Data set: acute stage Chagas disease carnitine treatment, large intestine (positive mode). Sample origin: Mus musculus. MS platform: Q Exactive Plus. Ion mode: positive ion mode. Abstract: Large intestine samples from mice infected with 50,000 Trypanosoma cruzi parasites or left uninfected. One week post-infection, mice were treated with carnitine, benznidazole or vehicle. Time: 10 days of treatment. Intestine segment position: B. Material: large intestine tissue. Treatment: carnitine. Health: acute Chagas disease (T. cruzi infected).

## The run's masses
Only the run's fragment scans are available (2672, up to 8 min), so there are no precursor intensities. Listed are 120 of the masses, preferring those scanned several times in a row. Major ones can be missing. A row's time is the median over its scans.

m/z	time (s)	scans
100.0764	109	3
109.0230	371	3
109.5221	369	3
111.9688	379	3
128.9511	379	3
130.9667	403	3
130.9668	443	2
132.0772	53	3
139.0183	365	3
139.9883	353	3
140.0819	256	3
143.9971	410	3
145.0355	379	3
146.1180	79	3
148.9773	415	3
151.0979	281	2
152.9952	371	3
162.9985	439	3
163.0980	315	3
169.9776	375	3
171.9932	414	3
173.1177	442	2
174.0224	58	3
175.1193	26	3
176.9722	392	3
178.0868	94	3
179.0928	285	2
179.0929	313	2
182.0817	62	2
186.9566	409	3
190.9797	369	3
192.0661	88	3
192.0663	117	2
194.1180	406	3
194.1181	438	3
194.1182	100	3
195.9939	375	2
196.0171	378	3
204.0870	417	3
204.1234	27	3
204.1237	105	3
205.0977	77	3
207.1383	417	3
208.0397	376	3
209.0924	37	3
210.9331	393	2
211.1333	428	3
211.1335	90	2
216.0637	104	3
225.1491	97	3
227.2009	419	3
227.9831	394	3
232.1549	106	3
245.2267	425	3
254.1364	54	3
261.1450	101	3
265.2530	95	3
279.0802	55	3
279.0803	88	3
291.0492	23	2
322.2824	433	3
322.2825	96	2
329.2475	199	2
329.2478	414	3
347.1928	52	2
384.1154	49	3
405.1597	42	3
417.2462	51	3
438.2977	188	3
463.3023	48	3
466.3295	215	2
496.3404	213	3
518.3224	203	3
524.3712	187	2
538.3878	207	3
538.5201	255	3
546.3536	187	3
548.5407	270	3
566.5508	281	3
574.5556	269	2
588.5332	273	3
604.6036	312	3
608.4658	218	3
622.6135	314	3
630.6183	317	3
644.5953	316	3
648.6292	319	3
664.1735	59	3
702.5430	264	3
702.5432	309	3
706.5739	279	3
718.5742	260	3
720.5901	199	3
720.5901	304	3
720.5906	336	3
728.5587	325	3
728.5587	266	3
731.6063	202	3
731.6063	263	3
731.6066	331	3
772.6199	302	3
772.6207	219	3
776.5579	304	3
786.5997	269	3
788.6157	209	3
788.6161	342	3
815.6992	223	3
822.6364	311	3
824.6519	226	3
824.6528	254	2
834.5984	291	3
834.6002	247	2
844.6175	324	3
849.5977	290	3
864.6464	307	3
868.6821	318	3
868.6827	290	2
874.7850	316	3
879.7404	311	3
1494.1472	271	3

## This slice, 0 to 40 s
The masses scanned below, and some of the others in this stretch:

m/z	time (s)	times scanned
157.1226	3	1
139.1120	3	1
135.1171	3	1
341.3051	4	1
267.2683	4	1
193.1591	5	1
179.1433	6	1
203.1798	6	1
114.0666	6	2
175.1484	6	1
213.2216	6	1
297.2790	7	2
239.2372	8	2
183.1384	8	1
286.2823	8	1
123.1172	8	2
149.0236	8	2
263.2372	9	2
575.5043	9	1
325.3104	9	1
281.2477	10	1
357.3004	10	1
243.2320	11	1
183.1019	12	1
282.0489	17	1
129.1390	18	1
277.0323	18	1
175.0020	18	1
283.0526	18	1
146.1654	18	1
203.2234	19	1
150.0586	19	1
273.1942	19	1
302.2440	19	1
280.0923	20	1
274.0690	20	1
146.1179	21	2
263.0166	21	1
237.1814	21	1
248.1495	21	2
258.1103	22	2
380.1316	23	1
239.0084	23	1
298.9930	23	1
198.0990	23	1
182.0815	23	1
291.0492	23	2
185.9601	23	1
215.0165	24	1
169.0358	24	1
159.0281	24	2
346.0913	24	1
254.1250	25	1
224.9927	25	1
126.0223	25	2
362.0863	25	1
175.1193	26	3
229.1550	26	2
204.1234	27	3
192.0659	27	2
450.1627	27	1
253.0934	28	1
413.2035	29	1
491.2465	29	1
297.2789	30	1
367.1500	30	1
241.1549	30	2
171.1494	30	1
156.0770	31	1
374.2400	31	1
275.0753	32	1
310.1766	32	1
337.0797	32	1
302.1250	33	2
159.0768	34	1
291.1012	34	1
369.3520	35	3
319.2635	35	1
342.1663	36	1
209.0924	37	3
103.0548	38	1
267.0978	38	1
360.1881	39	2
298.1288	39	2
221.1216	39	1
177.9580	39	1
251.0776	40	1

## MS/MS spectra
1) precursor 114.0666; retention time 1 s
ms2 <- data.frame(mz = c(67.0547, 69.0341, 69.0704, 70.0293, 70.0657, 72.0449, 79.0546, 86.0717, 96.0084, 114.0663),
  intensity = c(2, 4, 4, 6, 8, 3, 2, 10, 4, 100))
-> Likely formula C4H7N3O ([M+H]+, ion C4H8N3O+).

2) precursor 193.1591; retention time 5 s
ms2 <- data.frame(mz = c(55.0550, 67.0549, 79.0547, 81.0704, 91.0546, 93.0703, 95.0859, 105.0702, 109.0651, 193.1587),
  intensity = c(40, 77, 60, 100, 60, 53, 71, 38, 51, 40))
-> Ion formula C13H21O+; adduct and structure open. Estimated probability 1.00.
Annotated peaks: 193.1587 precursor | 109.0651 C7H9O+ loss of C6H12 | 105.0702 C8H9+ loss of C5H12O | 95.0859 C7H11+ loss of C6H10O | 93.0703 C7H9+ | 91.0546 C7H7+ | 81.0704 C6H9+ | 79.0547 C6H7+ | 67.0549 C5H7+ | 55.0550 C4H7+

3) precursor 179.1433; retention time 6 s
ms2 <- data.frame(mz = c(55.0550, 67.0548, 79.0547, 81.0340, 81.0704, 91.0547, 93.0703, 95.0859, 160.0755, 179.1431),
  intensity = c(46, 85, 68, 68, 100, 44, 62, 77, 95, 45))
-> Ion formula C12H19O+; adduct and structure open. Estimated probability 1.00.
Annotated peaks: 179.1431 precursor | 95.0859 C7H11+ loss of C5H8O | 93.0703 C7H9+ loss of C5H10O | 91.0547 C7H7+ loss of C5H12O | 81.0704 C6H9+ loss of C6H10O | 81.0340 C5H5O+ loss of C7H14 | 79.0547 C6H7+ | 67.0548 C5H7+ | 55.0550 C4H7+

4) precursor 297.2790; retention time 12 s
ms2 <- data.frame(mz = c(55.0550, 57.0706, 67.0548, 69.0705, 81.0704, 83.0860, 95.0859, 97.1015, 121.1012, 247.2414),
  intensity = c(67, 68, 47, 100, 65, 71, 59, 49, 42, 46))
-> Tentatively the lipid FA 18:1 methyl ester (C19H36O2, [M+H]+). Estimated probability 0.64.
Annotated peaks: 247.2414 C18H31+ | 121.1012 C9H13+ | 97.1015 C7H13+ | 95.0859 C7H11+ | 83.0860 C6H11+ | 81.0704 C6H9+ | 69.0705 C5H9+ | 67.0548 C5H7+ | 57.0706 C4H9+ | 55.0550 C4H7+

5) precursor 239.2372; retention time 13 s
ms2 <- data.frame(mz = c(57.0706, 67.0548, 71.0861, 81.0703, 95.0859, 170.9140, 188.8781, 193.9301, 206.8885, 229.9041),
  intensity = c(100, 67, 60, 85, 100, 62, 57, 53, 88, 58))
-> Ion formula C16H31O+; adduct and structure open. Much of the strong signal is not assigned to this ion.

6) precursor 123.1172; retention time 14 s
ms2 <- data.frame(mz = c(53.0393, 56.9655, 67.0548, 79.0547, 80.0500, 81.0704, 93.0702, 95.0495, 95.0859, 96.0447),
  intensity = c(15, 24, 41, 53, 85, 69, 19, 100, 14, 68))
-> Ion formula C9H15+; adduct and structure open.

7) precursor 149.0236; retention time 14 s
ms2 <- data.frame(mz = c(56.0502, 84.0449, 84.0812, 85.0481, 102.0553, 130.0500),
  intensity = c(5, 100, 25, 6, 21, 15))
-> Fragments with one fitting formula: 102.0553 C4H8NO2+, 84.0449 C4H6NO+. Often a marker: 84.0449 (glutamate or glutamine fragment); isomers are possible. No formula scored well. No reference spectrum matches.

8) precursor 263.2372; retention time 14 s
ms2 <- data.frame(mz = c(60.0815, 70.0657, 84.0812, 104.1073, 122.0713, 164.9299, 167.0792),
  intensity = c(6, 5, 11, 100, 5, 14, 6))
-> Fragments with one fitting formula: 60.0815 C3H10N+. No formula scored well. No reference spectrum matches.

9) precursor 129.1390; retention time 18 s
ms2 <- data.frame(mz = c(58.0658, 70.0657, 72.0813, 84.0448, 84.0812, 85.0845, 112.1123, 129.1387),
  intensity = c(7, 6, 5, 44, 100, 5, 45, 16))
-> Ion formula C7H17N2+; adduct and structure open. May be an in-source fragment. Estimated probability 1.00.
Annotated peaks: 129.1387 precursor | 112.1123 C7H14N+ loss of NH3 | 84.0812 C5H10N+ loss of C2H7N | 72.0813 C4H10N+ loss of C3H7N | 70.0657 C4H8N+ loss of C3H9N | 58.0658 C3H8N+ loss of C4H9N

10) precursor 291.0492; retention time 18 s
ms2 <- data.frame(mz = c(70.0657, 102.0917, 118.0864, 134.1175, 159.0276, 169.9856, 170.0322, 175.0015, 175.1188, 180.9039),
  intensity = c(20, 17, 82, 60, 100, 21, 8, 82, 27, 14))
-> Fragments with one fitting formula: 70.0657 C4H8N+. Often a marker: 70.0657 (proline immonium); isomers are possible. Tentative formulas, best first: C8H12N4O6P+ 0.08. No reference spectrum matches.

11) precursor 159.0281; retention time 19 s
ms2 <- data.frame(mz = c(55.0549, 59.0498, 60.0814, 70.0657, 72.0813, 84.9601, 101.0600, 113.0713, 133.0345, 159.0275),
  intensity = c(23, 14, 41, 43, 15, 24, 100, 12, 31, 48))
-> Fragments with one fitting formula: 59.0498 C3H7O+, 55.0549 C4H7+. No formula scored well. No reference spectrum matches.

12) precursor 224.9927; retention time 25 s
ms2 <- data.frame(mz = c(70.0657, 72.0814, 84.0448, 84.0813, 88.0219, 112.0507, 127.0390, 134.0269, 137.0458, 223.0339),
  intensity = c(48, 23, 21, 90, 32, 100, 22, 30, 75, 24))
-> No formula scored well. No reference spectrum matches.

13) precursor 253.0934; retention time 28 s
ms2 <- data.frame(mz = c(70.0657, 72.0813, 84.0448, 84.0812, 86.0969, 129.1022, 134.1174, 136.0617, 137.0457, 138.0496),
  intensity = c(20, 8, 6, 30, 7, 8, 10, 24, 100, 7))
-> [M+H]+ of C10H12N4O4; a weak lead is Deoxyinosine, O=c1[nH]cnc2c1ncn2C1CC(O)C(CO)O1 or something close to it. Estimated probability 0.64.
Annotated peaks: 137.0457 C5H5N4O+ | 136.0617 C4H10NO4+ | 84.0812 C5H10N+ | 84.0448 C4H6NO+ | 72.0813 C4H10N+ | 70.0657 C4H8N+
Ranked candidates for C10H12N4O4 [M+H]+: Deoxyinosine, O=c1[nH]cnc2c1ncn2C1CC(O)C(CO)O1 (13%) | something else (87%)

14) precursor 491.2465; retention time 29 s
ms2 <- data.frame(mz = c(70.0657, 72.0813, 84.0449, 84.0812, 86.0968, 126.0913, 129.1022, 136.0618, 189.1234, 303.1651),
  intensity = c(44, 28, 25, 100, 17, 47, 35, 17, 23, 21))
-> Fragments with one fitting formula: 86.0968 C5H12N+, 84.0812 C5H10N+, 84.0449 C4H6NO+, 72.0813 C4H10N+, 70.0657 C4H8N+. Often a marker: 86.0968 (leucine or isoleucine immonium), 84.0812 (lysine or pipecolate immonium), 84.0449 (glutamate or glutamine fragment); isomers are possible. No formula scored well. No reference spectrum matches.

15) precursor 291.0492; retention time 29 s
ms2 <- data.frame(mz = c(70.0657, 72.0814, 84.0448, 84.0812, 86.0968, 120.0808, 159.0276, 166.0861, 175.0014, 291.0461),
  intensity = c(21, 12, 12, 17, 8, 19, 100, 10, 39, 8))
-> Elutes with scan 13, and together they fit one molecule, C10H12N4O4, as [M+H]+ there and [M+K]+ here. [M+K]+ of C10H12N4O4; a weak lead is Deoxyinosine, O=c1[nH]cnc2c1ncn2C1CC(O)C(CO)O1 or something close to it. Another ion of the same compound would help confirm this. Estimated probability 0.60.
Annotated peaks: 175.0014 C5H4KN4O+ | 166.0861 C9H12NO2+ | 120.0808 C8H10N+ | 84.0812 C5H10N+ | 84.0448 C4H6NO+ | 72.0814 C4H10N+ | 70.0657 C4H8N+

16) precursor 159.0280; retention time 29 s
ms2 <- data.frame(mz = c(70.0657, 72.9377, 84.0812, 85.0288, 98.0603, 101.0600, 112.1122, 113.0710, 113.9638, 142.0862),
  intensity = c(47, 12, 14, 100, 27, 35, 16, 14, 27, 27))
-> Neutral losses: C2H2O3 to 85.0288. Fragments with one fitting formula: 85.0288 C4H5O2+. No formula scored well. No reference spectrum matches.

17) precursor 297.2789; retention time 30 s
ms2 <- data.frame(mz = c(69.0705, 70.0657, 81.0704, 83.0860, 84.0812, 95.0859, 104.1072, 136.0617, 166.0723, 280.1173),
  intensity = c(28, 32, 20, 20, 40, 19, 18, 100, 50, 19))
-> Fragments with one fitting formula: 95.0859 C7H11+, 84.0812 C5H10N+, 83.0860 C6H11+, 81.0704 C6H9+, 70.0657 C4H8N+, 69.0705 C5H9+. Often a marker: 84.0812 (lysine or pipecolate immonium), 70.0657 (proline immonium); isomers are possible. No formula scored well. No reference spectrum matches.

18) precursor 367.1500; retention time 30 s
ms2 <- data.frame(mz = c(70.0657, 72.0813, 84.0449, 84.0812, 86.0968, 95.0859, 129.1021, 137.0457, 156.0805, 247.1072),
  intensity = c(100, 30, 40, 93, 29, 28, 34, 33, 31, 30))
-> Ion formula probably C17H23N2O7+. A better scan would help confirm this. Estimated probability 0.80.
Annotated peaks: 247.1072 C13H15N2O3+ | 156.0805 C11H10N+ | 137.0457 C4H9O5+ | 129.1021 C6H13N2O+ | 95.0859 C7H11+ | 86.0968 C5H12N+ | 84.0812 C5H10N+ | 84.0449 C4H6NO+ | 72.0813 C4H10N+ | 70.0657 C4H8N+

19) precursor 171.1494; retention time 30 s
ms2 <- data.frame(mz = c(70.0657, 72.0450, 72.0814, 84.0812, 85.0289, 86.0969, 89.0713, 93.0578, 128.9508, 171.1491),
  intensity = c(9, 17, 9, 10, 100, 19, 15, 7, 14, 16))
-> Ion formula probably C9H19N2O+. A better scan would help confirm this. Much of the strong signal is not assigned to this ion.

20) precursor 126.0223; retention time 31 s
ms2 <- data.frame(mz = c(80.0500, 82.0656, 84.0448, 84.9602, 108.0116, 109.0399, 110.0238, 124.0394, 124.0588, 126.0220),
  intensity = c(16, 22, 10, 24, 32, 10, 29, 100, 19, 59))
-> Ion formula probably C2H8NO3S+. Much of the strong signal is not assigned to this ion.

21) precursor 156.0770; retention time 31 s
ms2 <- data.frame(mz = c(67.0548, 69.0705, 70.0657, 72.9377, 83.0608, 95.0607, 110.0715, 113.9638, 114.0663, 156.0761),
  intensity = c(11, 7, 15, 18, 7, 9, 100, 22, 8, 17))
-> Likely histidine, NC(Cc1c[nH]cn1)C(=O)O (C6H9N3O2, [M+H]+). Estimated probability 0.84. Likely class: Carboxylic acids and derivatives.
Annotated peaks: 156.0761 precursor | 114.0663 C4H8N3O+ loss of C2H2O | 110.0715 C5H8N3+ histidine immonium | 95.0607 C5H7N2+ loss of CH3NO2 | 83.0608 C4H7N2+ (*Cc1c[nH]cn1) | 70.0657 C4H8N+ loss of C2H2N2O2 | 69.0705 C5H9+ loss of CHN3O2 | 67.0548 C5H7+ loss of CH3N3O2
Ranked candidates for C6H9N3O2 [M+H]+: histidine, NC(Cc1c[nH]cn1)C(=O)O (84%) | something else (16%)

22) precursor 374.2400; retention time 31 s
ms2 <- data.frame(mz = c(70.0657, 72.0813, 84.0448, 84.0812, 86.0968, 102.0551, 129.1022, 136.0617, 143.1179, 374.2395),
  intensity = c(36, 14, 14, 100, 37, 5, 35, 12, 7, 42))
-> Likely formula C16H31N5O5 ([M+H]+, ion C16H32N5O5+). Estimated probability 0.86.
Annotated peaks: 374.2395 precursor | 143.1179 C7H15N2O+ | 129.1022 C6H13N2O+ | 102.0551 C4H8NO2+ | 86.0968 C5H12N+ | 84.0812 C5H10N+ | 84.0448 C4H6NO+ | 72.0813 C4H10N+ | 70.0657 C4H8N+

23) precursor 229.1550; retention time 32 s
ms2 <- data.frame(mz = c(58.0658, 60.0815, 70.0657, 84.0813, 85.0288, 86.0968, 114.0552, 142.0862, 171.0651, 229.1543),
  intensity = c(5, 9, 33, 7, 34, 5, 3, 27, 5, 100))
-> Ion formula probably C11H21N2O3+. Estimated probability 0.88.
Annotated peaks: 229.1543 precursor | 142.0862 C7H12NO2+ loss of C4H9NO | 114.0552 C5H8NO2+ | 86.0968 C5H12N+ | 85.0288 C4H5O2+ | 84.0813 C5H10N+ | 70.0657 C4H8N+ | 60.0815 C3H10N+ | 58.0658 C3H8N+
Ranked candidates for C11H20N2O3 [M]+: Tmap, CC(C(=O)N1CCCC1C(=O)[O-])[N+](C)(C)C (15%) | something else (85%)

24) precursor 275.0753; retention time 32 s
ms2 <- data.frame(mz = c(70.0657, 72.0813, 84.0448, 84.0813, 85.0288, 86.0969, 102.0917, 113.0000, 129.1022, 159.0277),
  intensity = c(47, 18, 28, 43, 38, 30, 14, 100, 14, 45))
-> Comes out with scan 13, and the two masses fit one molecule, C10H12N4O4, as [M+H]+ there and [M+Na]+ here. That would make the ion C10H12N4NaO4+.
Annotated peaks: 159.0277 C5H4N4NaO+ | 85.0288 C4H5O2+ | 84.0813 C5H10N+ | 84.0448 C4H6NO+ | 72.0813 C4H10N+ | 70.0657 C4H8N+
Ranked candidates for C10H12N4O4 [M+Na]+: Deoxyinosine, O=c1[nH]cnc2c1ncn2C1CC(O)C(CO)O1 (14%) | something else (86%)

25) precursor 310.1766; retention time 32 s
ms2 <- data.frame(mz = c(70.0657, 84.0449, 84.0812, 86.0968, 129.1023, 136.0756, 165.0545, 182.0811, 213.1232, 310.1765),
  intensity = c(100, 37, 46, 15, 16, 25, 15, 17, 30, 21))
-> [M+H]+ of C15H23N3O4; a weak lead is Pro-Pro-Pro, O=C(O)C1CCCN1C(=O)C1CCCN1C(=O)C1CCCN1 or something close to it. Estimated probability 0.67.
Annotated peaks: 310.1765 precursor | 213.1232 C10H17N2O3+ loss of C5H7NO | 182.0811 C9H12NO3+ | 165.0545 C9H9O3+ | 136.0756 C8H10NO+ | 129.1023 C6H13N2O+ | 86.0968 C5H12N+ | 84.0812 C5H10N+ | 84.0449 C4H6NO+ | 70.0657 C4H8N+

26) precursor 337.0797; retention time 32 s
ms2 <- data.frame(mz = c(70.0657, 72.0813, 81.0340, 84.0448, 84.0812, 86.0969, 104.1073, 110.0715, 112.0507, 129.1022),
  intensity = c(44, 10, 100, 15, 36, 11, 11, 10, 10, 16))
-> Fragments with one fitting formula: 112.0507 C4H6N3O+, 110.0715 C5H8N3+, 104.1073 C5H14NO+, 86.0969 C5H12N+, 84.0812 C5H10N+, 84.0448 C4H6NO+, 81.0340 C5H5O+, 72.0813 C4H10N+, 70.0657 C4H8N+. Often a marker: 84.0812 (lysine or pipecolate immonium), 70.0657 (proline immonium); isomers are possible. No formula scored well. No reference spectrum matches.

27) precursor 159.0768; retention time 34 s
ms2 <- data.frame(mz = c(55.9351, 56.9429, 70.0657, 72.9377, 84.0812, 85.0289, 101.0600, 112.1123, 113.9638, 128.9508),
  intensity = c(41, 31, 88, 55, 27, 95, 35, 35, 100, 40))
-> Ion formula C6H11N2O3+; adduct and structure open. A better scan would help confirm this. Much of the strong signal is not assigned to this ion.

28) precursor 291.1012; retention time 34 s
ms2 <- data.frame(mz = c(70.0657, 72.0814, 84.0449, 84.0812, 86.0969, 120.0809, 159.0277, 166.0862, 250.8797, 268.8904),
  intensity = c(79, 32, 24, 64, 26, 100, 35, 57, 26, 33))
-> Fragments with one fitting formula: 120.0809 C8H10N+, 86.0969 C5H12N+, 84.0812 C5H10N+, 84.0449 C4H6NO+, 72.0814 C4H10N+, 70.0657 C4H8N+. Often a marker: 120.0809 (phenylalanine immonium), 86.0969 (leucine or isoleucine immonium), 84.0812 (lysine or pipecolate immonium); isomers are possible. Tentative formulas, best first: C11H19N2O5S+ 0.14. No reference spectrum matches.

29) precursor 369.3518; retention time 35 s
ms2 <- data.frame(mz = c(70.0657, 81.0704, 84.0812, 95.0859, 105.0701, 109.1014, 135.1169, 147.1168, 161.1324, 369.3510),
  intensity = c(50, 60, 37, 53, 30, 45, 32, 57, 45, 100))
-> Fragments with one fitting formula: 161.1324 C12H17+, 147.1168 C11H15+, 135.1169 C10H15+, 109.1014 C8H13+, 105.0701 C8H9+, 95.0859 C7H11+, 84.0812 C5H10N+, 81.0704 C6H9+, 70.0657 C4H8N+. Often a marker: 84.0812 (lysine or pipecolate immonium), 70.0657 (proline immonium); isomers are possible. No formula scored well. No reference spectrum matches.

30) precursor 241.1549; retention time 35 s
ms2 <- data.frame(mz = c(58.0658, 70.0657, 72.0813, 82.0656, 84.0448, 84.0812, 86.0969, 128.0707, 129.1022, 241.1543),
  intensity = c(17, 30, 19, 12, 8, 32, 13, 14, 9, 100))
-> Ion formula C12H21N2O3+; adduct and structure open. Estimated probability 0.96.
Annotated peaks: 241.1543 precursor | 129.1022 C6H13N2O+ | 128.0707 C6H10NO2+ | 86.0969 C5H12N+ | 84.0812 C5H10N+ | 84.0448 C4H6NO+ | 82.0656 C5H8N+ | 72.0813 C4H10N+ | 70.0657 C4H8N+ | 58.0658 C3H8N+

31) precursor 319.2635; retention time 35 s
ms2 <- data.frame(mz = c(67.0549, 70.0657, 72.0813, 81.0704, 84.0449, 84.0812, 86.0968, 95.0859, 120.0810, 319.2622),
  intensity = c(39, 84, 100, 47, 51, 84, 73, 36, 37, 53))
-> Fragments with one fitting formula: 95.0859 C7H11+, 86.0968 C5H12N+, 84.0812 C5H10N+, 84.0449 C4H6NO+, 81.0704 C6H9+, 72.0813 C4H10N+, 70.0657 C4H8N+, 67.0549 C5H7+. Often a marker: 86.0968 (leucine or isoleucine immonium), 84.0812 (lysine or pipecolate immonium), 84.0449 (glutamate or glutamine fragment); isomers are possible. No formula scored well. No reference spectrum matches.

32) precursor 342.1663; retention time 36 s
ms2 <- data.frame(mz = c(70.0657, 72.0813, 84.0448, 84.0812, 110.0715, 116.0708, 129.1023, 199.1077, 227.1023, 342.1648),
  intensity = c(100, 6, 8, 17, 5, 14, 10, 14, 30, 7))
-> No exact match. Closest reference: Miridesap, O=C(O)C1CCCN1C(=O)CCCCC(=O)N1CCCC1C(=O)O ([M+H]+ 341.1707), shifted by +0.9952 (+N -CH). That gives C15H23N3O6 ([M+H]+). The scaffold is a hypothesis.
Annotated peaks: 342.1648 precursor | 227.1023 C10H15N2O4+ | 199.1077 C9H15N2O3+ | 116.0708 C5H10NO2+ | 84.0448 C4H6NO+ | 70.0657 C4H8N+

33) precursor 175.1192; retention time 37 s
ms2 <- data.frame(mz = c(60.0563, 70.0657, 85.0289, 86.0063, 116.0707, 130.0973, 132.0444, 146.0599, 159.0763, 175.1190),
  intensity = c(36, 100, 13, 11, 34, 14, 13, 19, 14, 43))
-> Ion formula C6H15N4O2+; adduct and structure open. Estimated probability 1.00. Likely class: Carboxylic acids and derivatives.
Annotated peaks: 175.1190 precursor | 130.0973 C5H12N3O+ loss of CH3NO | 116.0707 C5H10NO2+ loss of CH5N3 | 85.0289 C4H5O2+ loss of C2H10N4 | 70.0657 C4H8N+

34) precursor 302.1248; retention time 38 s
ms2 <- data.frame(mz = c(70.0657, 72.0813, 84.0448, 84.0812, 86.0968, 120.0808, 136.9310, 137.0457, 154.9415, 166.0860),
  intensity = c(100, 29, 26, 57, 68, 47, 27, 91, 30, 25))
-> Fragments with one fitting formula: 120.0808 C8H10N+, 86.0968 C5H12N+, 84.0812 C5H10N+, 84.0448 C4H6NO+, 72.0813 C4H10N+, 70.0657 C4H8N+. Often a marker: 120.0808 (phenylalanine immonium), 86.0968 (leucine or isoleucine immonium), 84.0812 (lysine or pipecolate immonium); isomers are possible. No formula scored well. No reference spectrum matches.

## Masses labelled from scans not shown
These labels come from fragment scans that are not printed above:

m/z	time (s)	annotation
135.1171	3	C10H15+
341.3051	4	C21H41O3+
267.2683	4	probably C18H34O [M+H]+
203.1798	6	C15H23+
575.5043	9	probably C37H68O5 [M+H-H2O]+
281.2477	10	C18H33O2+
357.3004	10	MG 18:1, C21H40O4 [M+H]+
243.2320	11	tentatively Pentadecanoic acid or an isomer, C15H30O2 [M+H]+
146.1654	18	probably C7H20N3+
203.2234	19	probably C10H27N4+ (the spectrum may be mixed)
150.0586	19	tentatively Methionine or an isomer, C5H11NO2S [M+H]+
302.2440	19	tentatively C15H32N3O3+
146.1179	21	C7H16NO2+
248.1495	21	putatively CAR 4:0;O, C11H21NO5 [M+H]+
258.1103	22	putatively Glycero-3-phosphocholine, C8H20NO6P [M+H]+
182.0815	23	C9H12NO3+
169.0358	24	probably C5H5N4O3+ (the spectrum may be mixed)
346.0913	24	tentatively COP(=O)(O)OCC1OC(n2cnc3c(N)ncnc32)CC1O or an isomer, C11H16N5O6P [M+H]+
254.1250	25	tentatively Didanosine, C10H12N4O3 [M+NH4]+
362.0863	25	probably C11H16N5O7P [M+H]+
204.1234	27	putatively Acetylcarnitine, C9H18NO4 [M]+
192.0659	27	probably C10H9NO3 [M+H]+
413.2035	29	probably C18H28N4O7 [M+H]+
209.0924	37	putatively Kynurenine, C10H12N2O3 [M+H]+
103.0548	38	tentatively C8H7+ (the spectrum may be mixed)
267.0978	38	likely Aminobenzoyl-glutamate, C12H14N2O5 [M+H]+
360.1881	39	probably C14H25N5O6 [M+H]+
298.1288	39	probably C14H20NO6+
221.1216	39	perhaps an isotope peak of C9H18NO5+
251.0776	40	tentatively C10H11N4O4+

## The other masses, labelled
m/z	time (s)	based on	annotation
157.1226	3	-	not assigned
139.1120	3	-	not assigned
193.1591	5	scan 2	C13H21O+
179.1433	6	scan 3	C12H19O+
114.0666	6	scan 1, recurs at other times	probably C4H7N3O [M+H]+ (perhaps background, or a peak's tail)
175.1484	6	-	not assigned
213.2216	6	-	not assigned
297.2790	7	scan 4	tentatively FA 18:1 methyl ester, C19H36O2 [M+H]+
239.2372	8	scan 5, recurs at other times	probably C16H31O+ (the spectrum may be mixed) (perhaps background, or a peak's tail)
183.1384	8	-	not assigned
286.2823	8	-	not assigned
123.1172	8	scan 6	probably C9H15+
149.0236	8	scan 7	not assigned
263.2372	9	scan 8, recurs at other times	not assigned (perhaps background, or a peak's tail)
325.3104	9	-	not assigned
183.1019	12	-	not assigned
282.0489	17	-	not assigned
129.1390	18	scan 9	C7H17N2+
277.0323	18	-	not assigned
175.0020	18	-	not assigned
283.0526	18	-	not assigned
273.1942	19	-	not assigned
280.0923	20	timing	probably [M+Na]+ of the molecule that gives 258.1103 (putatively Glycero-3-phosphocholine)
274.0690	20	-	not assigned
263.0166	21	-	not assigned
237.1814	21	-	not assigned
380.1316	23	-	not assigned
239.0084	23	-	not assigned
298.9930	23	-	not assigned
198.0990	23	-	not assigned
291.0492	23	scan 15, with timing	probably [M+K]+ of the molecule that gives 253.0934 (tentatively Deoxyinosine or an isomer)
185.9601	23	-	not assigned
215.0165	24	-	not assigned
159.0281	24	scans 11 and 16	not assigned
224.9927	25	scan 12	not assigned
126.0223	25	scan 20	tentatively C2H8NO3S+ (the spectrum may be mixed)
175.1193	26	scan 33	C6H15N4O2+
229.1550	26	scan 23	tentatively C11H21N2O3+
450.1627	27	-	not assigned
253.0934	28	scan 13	tentatively Deoxyinosine or an isomer, C10H12N4O4 [M+H]+
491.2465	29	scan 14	not assigned
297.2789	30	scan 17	not assigned
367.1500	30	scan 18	tentatively C17H23N2O7+
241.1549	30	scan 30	C12H21N2O3+
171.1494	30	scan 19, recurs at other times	tentatively C9H19N2O+ (the spectrum may be mixed) (perhaps background, or a peak's tail)
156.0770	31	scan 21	likely histidine, C6H9N3O2 [M+H]+
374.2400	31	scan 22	probably C16H31N5O5 [M+H]+
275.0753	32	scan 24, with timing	probably [M+Na]+ of the molecule that gives 253.0934 (tentatively Deoxyinosine or an isomer)
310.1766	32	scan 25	tentatively Pro-Pro-Pro or an isomer, C15H23N3O4 [M+H]+
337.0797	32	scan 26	not assigned
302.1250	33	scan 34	not assigned
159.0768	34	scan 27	probably C6H11N2O3+ (the spectrum may be mixed)
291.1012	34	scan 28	not assigned
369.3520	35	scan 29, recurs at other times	not assigned (perhaps background, or a peak's tail)
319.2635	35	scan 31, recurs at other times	not assigned (perhaps background, or a peak's tail)
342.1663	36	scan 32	probably C15H23N3O6 [M+H]+
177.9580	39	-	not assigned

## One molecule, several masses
- At 22 s, 2 masses probably come from one molecule, putatively Glycero-3-phosphocholine (C8H20NO6P): 258.1103 [M+H]+ and 280.0923 [M+Na]+.
- At 28 s, 3 masses probably come from one molecule, tentatively Deoxyinosine or an isomer (C10H12N4O4): 253.0934 [M+H]+, 275.0753 [M+Na]+ and 291.0492 [M+K]+.